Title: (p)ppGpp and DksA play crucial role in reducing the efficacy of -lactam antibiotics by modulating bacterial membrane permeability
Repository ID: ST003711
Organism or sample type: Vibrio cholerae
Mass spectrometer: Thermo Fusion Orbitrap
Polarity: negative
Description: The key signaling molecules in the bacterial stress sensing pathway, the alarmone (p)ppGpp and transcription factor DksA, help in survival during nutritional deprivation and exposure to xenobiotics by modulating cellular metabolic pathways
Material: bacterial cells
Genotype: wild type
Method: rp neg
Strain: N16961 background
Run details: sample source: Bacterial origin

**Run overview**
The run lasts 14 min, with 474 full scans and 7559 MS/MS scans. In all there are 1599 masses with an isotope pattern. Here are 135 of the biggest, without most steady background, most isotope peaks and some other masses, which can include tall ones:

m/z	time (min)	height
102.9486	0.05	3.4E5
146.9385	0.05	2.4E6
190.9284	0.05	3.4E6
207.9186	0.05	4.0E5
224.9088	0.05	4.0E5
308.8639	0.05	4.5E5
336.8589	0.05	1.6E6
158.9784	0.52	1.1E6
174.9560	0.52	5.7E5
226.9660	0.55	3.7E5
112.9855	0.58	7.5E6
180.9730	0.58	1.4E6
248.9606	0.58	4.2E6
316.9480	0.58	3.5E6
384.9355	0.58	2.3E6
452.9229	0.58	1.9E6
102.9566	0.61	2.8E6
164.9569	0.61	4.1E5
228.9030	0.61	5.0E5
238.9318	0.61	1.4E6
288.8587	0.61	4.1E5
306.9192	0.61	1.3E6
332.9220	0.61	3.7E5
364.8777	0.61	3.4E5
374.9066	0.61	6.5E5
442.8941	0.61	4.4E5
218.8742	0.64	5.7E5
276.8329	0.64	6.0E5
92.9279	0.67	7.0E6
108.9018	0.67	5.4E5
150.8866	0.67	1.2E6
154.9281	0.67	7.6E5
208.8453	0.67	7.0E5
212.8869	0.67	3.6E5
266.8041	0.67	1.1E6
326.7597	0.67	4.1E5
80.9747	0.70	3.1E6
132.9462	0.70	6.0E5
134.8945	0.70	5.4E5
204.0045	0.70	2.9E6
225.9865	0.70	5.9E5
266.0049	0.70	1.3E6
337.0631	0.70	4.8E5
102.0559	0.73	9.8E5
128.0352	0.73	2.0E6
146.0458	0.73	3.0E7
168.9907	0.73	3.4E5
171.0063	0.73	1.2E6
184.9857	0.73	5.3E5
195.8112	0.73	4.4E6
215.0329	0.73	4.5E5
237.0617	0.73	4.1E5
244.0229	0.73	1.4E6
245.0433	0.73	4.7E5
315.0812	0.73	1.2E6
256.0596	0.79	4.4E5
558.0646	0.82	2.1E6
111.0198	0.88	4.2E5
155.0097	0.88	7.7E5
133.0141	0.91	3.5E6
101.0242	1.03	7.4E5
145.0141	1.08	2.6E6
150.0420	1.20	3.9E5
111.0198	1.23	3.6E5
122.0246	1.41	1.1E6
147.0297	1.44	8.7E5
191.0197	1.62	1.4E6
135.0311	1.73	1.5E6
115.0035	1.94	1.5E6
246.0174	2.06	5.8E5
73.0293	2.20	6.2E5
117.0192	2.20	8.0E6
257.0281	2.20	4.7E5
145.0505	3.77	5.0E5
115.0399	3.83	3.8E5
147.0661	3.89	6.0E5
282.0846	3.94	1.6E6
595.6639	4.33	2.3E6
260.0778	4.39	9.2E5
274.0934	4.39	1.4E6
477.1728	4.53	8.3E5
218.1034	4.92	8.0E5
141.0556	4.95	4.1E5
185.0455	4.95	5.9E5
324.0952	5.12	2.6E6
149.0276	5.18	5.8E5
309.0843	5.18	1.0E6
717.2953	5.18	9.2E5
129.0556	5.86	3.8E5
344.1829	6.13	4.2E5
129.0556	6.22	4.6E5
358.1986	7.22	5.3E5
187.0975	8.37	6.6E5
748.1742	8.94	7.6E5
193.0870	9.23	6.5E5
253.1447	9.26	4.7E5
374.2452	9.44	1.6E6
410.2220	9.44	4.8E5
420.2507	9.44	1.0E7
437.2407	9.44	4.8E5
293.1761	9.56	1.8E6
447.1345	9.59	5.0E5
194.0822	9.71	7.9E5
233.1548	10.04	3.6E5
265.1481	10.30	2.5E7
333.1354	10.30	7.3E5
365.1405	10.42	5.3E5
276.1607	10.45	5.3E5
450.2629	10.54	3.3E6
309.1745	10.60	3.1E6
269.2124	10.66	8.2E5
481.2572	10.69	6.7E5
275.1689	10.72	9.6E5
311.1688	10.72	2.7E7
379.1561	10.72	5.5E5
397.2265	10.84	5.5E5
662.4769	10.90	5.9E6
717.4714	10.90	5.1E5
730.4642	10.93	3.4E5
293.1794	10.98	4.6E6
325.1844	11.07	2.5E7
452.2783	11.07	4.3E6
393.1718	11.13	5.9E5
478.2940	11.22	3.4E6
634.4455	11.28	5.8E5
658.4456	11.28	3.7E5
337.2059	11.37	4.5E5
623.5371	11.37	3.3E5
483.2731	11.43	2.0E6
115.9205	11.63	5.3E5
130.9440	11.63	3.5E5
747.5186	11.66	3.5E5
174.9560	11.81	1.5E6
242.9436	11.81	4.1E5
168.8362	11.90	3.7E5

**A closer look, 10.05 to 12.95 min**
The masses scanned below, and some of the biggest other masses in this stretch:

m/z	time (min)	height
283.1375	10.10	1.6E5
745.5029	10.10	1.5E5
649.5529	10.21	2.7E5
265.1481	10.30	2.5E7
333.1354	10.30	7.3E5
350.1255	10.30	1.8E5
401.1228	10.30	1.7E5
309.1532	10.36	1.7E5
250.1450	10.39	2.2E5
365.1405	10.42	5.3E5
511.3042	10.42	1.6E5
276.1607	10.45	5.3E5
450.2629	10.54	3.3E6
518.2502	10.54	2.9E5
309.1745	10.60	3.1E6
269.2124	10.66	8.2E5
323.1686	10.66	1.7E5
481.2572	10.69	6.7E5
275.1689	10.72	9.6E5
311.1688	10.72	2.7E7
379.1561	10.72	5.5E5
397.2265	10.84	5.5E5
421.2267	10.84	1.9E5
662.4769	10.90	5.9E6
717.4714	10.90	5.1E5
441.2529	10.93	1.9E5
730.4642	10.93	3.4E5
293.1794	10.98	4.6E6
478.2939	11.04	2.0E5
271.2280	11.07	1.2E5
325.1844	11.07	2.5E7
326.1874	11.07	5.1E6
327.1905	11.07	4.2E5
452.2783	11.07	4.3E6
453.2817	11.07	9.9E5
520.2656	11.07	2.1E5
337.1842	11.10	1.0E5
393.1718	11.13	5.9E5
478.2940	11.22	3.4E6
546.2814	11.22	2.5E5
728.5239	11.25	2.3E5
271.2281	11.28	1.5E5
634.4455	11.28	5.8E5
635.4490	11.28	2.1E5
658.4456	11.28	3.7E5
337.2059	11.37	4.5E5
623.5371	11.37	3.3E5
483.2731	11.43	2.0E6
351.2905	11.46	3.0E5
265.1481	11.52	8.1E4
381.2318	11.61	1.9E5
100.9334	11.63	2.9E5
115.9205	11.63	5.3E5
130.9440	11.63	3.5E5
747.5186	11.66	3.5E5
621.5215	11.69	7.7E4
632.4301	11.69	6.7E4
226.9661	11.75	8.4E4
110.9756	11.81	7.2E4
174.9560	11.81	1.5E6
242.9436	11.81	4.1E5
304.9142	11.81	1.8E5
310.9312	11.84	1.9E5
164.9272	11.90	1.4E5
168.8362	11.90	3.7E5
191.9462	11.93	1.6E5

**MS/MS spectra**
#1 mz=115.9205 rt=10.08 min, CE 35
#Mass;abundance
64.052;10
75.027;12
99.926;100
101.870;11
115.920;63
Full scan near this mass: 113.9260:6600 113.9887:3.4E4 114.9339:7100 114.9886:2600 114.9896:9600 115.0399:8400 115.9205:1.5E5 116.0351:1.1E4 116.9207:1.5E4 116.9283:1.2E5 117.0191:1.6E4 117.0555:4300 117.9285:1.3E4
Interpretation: Likely inorganic or metal-containing ion. Confidence 0.65.

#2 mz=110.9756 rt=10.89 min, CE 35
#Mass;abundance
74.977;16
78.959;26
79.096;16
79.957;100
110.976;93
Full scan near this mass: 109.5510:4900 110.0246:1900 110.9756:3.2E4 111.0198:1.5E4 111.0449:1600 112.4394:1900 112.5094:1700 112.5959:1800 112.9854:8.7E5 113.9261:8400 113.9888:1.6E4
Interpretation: Likely inorganic or metal-containing ion. Confidence 0.65.

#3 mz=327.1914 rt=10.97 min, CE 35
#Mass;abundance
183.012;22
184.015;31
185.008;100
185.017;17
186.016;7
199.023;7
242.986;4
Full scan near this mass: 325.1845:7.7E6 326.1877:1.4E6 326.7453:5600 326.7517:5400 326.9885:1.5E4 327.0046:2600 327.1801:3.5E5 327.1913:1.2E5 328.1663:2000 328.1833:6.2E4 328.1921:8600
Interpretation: Tentative composition C18H29O3S-. The selected precursor is its M+2 isotope peak. The spectrum may be mixed.

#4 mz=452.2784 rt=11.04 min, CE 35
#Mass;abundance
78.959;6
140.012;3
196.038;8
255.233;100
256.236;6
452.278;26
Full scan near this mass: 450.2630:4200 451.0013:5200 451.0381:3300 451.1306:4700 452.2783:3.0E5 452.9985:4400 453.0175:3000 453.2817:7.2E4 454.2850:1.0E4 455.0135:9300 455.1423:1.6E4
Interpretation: lysophosphatidylethanolamine; LPE 16:0; C21H44NO7P; [M-H]-.
Annotated peaks:
- 78.959: O3P-
- 196.038: C5H11NO5P-
- 255.233: C16H31O2- (C5H12NO5P lost)
- 452.278: precursor

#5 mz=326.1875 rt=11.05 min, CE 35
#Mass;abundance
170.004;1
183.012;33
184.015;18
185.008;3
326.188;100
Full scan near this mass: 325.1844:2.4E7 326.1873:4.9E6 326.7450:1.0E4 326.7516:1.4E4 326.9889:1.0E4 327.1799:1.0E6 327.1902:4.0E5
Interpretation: [M-H]- of C18H30O3S; a weak lead is 4-dodecan-6-ylbenzenesulfonic acid, CCCCCCC(CCCCC)c1ccc(S(=O)(=O)O)cc1 or something close to it. Confidence 0.51. Class: Benzene and substituted derivatives. The selected precursor is its M+1 isotope peak.

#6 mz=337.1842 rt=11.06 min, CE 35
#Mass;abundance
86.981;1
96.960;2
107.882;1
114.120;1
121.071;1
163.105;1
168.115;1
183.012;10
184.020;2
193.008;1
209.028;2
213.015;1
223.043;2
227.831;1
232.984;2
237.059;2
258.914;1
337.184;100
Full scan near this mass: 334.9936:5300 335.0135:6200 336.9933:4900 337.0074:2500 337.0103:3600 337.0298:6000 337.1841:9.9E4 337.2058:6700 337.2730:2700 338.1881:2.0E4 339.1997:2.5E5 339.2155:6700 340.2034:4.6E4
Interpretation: Tentative composition C19H29O3S-. Confidence 0.66.
Ranked candidates for C19H30O3S [M-H]-:
- CCCCCCCCC1CCC(C)c2cc(S(=O)(=O)O)ccc21, p=0.39
- none of these, p=0.61
Annotated peaks:
- 183.012: C8H7O3S- (C11H22 lost)
- 184.020: C8H8O3S-•
- 209.028: C10H9O3S- (C9H20 lost)
- 223.043: C11H11O3S- (C8H18 lost)
- 237.059: C12H13O3S- (C7H16 lost)
- 337.184: precursor

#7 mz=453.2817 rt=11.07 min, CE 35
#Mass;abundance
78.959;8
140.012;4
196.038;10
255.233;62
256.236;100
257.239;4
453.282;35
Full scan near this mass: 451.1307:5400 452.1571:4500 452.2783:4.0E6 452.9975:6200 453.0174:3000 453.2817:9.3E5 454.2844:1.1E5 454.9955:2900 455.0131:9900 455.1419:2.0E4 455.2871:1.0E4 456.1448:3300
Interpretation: Ion formula C21H43NO7P-; adduct and structure open. The selected precursor is its M+1 isotope peak.

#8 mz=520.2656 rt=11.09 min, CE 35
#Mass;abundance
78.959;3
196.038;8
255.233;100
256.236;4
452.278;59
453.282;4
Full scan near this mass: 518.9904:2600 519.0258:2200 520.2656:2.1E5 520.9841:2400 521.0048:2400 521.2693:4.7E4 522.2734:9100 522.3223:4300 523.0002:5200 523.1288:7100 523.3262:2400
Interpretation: Elutes with scan 4, and the two masses fit one molecule, C21H44NO7P, as [M-H]- there and [M-H+HCOONa]- here. Tentatively the lipid LPE 16:0 (C21H44NO7P, [M-H+HCOONa]-). Another ion of the same compound would help confirm this. Confidence 0.67.
Annotated peaks:
- 255.233: C16H31O2-
- 452.278: C21H43NO7P- (CHNaO2 lost)

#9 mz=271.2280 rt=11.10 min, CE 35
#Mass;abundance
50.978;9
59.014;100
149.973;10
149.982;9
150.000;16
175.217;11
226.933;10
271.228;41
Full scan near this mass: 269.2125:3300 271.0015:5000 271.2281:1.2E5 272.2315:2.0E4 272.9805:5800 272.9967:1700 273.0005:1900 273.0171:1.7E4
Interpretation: Ion formula C16H31O3-; adduct and structure open. Confidence 0.99. Class: Fatty Acyls.
Annotated peaks:
- 59.014: C2H3O2-
- 271.228: precursor

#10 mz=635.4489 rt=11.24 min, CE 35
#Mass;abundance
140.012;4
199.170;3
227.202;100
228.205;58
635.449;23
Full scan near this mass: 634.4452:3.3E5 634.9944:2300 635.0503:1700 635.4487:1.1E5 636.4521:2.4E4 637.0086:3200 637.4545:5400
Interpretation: Tentatively the lipid PE 28:0 (C33H66NO8P, [M-H]-). The selected precursor is its M+1 isotope peak. Confidence 0.55.

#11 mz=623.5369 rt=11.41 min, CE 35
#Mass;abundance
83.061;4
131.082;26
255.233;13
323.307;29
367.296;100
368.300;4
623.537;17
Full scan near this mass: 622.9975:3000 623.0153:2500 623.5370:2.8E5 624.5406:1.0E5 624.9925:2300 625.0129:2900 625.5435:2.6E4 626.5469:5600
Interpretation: Ion formula C37H71N2O5-; adduct and structure open. Confidence 1.00. Class: Carboxylic acids and derivatives.
Annotated peaks:
- 131.082: C5H11N2O2-
- 255.233: C16H31O2-
- 323.307: C20H39N2O-
- 367.296: C21H39N2O3-
- 623.537: precursor

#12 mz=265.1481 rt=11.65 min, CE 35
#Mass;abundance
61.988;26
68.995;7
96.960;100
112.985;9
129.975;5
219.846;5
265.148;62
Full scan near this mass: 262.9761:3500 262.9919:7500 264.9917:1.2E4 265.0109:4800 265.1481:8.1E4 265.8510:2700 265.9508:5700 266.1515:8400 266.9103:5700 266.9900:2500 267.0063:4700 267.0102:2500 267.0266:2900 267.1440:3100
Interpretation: Ion formula C12H25O4S-; adduct and structure open. Confidence 1.00. Class: Organic sulfuric acids and derivatives.
Annotated peaks:
- 96.960: HO4S- (C12H24 lost)
- 265.148: precursor

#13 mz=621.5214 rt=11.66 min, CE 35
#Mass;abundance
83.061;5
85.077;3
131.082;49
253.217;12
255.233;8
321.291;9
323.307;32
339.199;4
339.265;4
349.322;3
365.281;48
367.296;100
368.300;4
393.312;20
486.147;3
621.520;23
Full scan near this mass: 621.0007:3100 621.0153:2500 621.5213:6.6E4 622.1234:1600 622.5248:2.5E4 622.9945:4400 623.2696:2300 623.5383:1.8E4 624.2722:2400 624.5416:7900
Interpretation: C37H69N2O5-; most likely C37H70N2O5 as [M-H]-. No structure assigned. Confidence 0.99. Class: Carboxylic acids and derivatives.
Ranked candidates for C37H70N2O5 [M-H]-:
- CCCCCCC=CCCCCCCCC(=O)OC(CCCCCCCC)CCCCCCC(=O)NC(CCCN)C(=O)O, p=0.44
- CCCCCCC=CCCCCCCCC(=O)OC(CCCCCCCCCCCCC)CC(=O)NC(CCCN)C(=O)O (in silico), p=0.06
- none of these, p=0.50
Annotated peaks:
- 83.061: C4H7N2-
- 131.082: C5H11N2O2-
- 253.217: C16H29O2-
- 255.233: C16H31O2-
- 321.291: C20H37N2O-
- 323.307: C20H39N2O-
- 339.265: C19H35N2O3-
- 365.281: C21H37N2O3-
- 367.296: C21H39N2O3-
- 393.312: C23H41N2O3-
- 621.520: precursor

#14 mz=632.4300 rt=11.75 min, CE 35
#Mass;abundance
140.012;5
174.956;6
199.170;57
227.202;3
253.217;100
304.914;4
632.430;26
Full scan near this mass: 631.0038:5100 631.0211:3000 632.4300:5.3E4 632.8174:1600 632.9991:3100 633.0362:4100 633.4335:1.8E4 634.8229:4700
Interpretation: Fragments are those of a phosphatidylethanolamine. Mass fits PE 12:0_16:1, C33H64NO8P, as [M-H]-.
Annotated peaks:
- 140.012: C2H7NO4P-
- 199.170: C12H23O2-
- 253.217: C16H29O2-
- 632.430: precursor

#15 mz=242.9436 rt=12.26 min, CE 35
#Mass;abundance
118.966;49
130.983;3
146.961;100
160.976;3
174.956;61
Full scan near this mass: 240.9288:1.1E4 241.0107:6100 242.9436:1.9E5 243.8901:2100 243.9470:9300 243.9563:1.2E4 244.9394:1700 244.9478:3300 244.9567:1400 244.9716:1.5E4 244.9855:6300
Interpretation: Likely inorganic or metal-containing ion. This scan alone may not settle the call. Confidence 0.78.

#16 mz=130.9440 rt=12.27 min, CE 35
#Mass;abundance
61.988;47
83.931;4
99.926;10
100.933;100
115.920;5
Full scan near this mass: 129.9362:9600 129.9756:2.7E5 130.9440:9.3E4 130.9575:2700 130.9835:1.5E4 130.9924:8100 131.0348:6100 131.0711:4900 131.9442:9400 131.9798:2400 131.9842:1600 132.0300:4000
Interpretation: Likely inorganic or metal-containing ion. Confidence 0.80.

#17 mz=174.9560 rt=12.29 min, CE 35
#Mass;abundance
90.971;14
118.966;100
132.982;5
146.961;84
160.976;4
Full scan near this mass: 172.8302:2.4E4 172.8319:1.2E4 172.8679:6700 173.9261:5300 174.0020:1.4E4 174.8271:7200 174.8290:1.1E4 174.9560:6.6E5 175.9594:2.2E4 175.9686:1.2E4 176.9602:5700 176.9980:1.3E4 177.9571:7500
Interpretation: Probably not a sample metabolite as such: calcium adduct ion, CaC3H3O6-. Confidence 0.89.

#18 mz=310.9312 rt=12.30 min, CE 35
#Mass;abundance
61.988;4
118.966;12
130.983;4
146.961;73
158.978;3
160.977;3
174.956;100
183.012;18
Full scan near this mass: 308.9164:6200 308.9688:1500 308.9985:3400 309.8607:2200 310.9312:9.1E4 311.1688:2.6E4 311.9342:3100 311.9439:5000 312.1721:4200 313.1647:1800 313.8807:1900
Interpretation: Likely inorganic or metal-containing ion. Confidence 0.80.

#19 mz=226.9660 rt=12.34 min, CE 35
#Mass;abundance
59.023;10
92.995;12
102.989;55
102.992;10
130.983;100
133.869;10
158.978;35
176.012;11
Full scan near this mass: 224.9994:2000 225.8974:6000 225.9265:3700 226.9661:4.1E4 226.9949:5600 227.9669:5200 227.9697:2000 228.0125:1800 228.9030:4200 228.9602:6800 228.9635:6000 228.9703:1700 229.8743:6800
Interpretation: Likely inorganic or metal-containing ion. This scan alone may not settle the call. Confidence 0.78.

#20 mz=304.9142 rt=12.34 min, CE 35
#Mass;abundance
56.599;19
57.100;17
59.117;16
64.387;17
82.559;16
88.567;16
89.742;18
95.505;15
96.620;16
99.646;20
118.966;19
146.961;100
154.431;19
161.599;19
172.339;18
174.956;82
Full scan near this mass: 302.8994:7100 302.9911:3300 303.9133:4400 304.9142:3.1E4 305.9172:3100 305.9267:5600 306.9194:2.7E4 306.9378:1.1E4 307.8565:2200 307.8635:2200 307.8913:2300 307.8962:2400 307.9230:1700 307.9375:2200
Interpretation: Likely inorganic or metal-containing ion. Confidence 0.80.

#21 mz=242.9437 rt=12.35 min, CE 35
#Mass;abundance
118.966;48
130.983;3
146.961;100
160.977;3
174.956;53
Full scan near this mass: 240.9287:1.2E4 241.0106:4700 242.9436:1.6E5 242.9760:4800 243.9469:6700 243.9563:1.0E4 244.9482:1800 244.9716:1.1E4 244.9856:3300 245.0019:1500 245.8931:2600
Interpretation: Likely inorganic or metal-containing ion. Confidence 0.80.

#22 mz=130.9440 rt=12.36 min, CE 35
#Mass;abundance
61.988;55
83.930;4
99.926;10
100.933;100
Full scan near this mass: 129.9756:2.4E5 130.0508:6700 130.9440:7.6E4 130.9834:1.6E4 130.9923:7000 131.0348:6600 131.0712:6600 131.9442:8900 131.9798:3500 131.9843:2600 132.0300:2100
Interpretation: Likely inorganic or metal-containing ion. Confidence 0.80.

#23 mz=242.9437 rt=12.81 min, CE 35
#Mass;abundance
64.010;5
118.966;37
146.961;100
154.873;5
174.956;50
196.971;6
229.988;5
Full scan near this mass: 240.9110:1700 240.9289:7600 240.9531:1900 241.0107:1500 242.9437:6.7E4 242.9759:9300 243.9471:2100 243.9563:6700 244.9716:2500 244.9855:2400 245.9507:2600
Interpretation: Likely inorganic or metal-containing ion. This scan alone may not settle the call. Confidence 0.78.

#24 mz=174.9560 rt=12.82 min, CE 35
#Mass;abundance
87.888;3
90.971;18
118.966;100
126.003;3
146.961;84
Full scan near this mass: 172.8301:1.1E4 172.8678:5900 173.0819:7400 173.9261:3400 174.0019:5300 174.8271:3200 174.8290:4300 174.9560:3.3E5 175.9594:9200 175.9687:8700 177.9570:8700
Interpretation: Probably not a sample metabolite as such: calcium adduct ion, CaC3H3O6-. Confidence 0.89.

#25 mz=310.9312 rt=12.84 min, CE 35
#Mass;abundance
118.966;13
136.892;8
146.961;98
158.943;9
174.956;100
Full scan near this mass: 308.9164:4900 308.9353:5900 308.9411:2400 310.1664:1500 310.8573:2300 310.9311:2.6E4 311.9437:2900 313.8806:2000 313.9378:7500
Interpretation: Likely inorganic or metal-containing ion. This scan alone may not settle the call. Confidence 0.78.

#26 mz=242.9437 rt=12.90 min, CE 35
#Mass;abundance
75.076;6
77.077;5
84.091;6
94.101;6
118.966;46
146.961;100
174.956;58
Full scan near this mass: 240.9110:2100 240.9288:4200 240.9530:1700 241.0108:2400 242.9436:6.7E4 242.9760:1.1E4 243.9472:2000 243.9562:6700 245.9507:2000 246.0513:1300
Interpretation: Likely inorganic or metal-containing ion. This scan alone may not settle the call. Confidence 0.78.

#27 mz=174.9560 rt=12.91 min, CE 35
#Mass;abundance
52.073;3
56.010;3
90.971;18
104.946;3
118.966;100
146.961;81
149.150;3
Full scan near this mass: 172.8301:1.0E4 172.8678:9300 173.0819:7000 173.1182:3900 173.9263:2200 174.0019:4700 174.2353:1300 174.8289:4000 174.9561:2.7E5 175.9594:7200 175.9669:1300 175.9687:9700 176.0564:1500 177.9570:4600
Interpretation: Probably not a sample metabolite as such: calcium adduct ion, CaC3H3O6-. Confidence 0.89.

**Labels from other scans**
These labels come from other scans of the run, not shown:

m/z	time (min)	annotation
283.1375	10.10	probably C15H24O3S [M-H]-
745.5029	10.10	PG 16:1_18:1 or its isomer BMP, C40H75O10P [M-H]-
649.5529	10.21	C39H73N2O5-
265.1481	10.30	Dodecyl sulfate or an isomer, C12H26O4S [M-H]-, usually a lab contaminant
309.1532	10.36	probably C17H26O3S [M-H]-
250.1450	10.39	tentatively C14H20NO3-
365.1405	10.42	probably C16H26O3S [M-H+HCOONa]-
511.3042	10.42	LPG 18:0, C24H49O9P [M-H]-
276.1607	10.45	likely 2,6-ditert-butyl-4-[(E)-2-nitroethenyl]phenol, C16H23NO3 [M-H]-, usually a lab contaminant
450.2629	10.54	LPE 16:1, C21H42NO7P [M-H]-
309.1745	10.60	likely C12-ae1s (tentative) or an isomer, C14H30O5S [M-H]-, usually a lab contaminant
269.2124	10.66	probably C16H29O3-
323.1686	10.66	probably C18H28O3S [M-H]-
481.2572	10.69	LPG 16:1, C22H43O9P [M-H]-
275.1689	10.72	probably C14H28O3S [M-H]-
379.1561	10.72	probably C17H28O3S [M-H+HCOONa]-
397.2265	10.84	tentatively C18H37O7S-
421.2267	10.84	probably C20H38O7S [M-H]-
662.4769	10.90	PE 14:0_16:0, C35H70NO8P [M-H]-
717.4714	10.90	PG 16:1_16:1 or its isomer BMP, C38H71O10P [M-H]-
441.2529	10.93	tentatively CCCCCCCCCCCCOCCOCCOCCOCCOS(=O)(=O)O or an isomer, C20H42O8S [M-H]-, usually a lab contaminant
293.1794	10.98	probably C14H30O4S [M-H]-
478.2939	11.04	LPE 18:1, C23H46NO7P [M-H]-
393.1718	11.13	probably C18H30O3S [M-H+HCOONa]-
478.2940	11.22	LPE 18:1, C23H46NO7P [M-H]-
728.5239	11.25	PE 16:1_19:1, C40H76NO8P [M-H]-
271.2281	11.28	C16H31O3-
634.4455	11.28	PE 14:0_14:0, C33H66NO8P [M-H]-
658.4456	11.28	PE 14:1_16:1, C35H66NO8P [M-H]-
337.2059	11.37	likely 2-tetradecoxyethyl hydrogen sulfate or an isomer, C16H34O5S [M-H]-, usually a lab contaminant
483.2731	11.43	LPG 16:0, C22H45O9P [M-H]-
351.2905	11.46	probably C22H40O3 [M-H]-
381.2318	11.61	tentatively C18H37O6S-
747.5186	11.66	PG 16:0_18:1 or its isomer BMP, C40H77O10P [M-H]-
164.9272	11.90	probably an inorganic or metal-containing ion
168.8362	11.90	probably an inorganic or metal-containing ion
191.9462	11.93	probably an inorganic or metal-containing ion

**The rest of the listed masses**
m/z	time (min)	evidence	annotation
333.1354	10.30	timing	probably [M-H+HCOONa]- of the molecule that gives 265.1481 (Dodecyl sulfate or an isomer), usually a lab contaminant
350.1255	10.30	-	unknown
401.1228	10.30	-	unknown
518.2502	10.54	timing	probably [M-H+HCOONa]- of the molecule that gives 450.2629 (LPE 16:1)
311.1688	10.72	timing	probably [M-H]- of the molecule that gives 379.1561 (C17H28O3S)
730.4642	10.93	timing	probably [M-H+HCOONa]- of the molecule that gives 662.4769 (PE 14:0_16:0)
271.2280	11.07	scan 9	C16H31O3-
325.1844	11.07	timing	probably [M-H]- of the molecule that gives 393.1718 (C18H30O3S)
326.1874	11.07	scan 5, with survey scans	probably an isotope peak of 325.1844
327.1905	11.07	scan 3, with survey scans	probably an isotope peak of 325.1844
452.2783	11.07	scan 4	LPE 16:0, C21H44NO7P [M-H]-
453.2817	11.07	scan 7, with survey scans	probably an isotope peak of 452.2783
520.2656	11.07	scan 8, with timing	probably [M-H+HCOONa]- of the molecule that gives 452.2783 (LPE 16:0)
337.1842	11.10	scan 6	tentatively C19H29O3S-
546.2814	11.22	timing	probably [M-H+HCOONa]- of the molecule that gives 478.2940 (LPE 18:1)
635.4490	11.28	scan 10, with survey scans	probably an isotope peak of 634.4455
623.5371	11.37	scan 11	C37H71N2O5-
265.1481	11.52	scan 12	C12H25O4S-
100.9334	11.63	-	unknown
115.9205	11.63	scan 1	probably an inorganic or metal-containing ion
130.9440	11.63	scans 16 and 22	probably an inorganic or metal-containing ion
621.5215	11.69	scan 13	probably C37H70N2O5 [M-H]-
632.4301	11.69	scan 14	PE 12:0_16:1, C33H64NO8P [M-H]-
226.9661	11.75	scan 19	probably an inorganic or metal-containing ion
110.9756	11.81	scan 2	probably an inorganic or metal-containing ion
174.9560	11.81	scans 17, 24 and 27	probably a calcium adduct ion
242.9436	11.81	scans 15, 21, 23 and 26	probably an inorganic or metal-containing ion
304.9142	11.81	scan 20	probably an inorganic or metal-containing ion
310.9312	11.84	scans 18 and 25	probably an inorganic or metal-containing ion

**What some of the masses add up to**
- At 10.30 min, 2 masses probably come from one molecule, Dodecyl sulfate or an isomer (C12H26O4S), usually a lab contaminant: 265.1481 [M-H]- and 333.1354 [M-H+HCOONa]-.
- At 10.54 min, 2 masses probably come from one molecule, LPE 16:1 (C21H42NO7P): 450.2629 [M-H]- and 518.2502 [M-H+HCOONa]-.
- At 10.72 min, 2 masses probably come from one molecule, C17H28O3S: 379.1561 [M-H+HCOONa]- and 311.1688 [M-H]-.
- At 10.90 min, 2 masses probably come from one molecule, PE 14:0_16:0 (C35H70NO8P): 662.4769 [M-H]- and 730.4642 [M-H+HCOONa]-.
- At 11.07 min, 2 masses probably come from one molecule, LPE 16:0 (C21H44NO7P): 452.2783 [M-H]- and 520.2656 [M-H+HCOONa]-.
- At 11.13 min, 2 masses probably come from one molecule, C18H30O3S: 393.1718 [M-H+HCOONa]- and 325.1844 [M-H]-.
- At 11.22 min, 2 masses probably come from one molecule, LPE 18:1 (C23H46NO7P): 478.2940 [M-H]- and 546.2814 [M-H+HCOONa]-.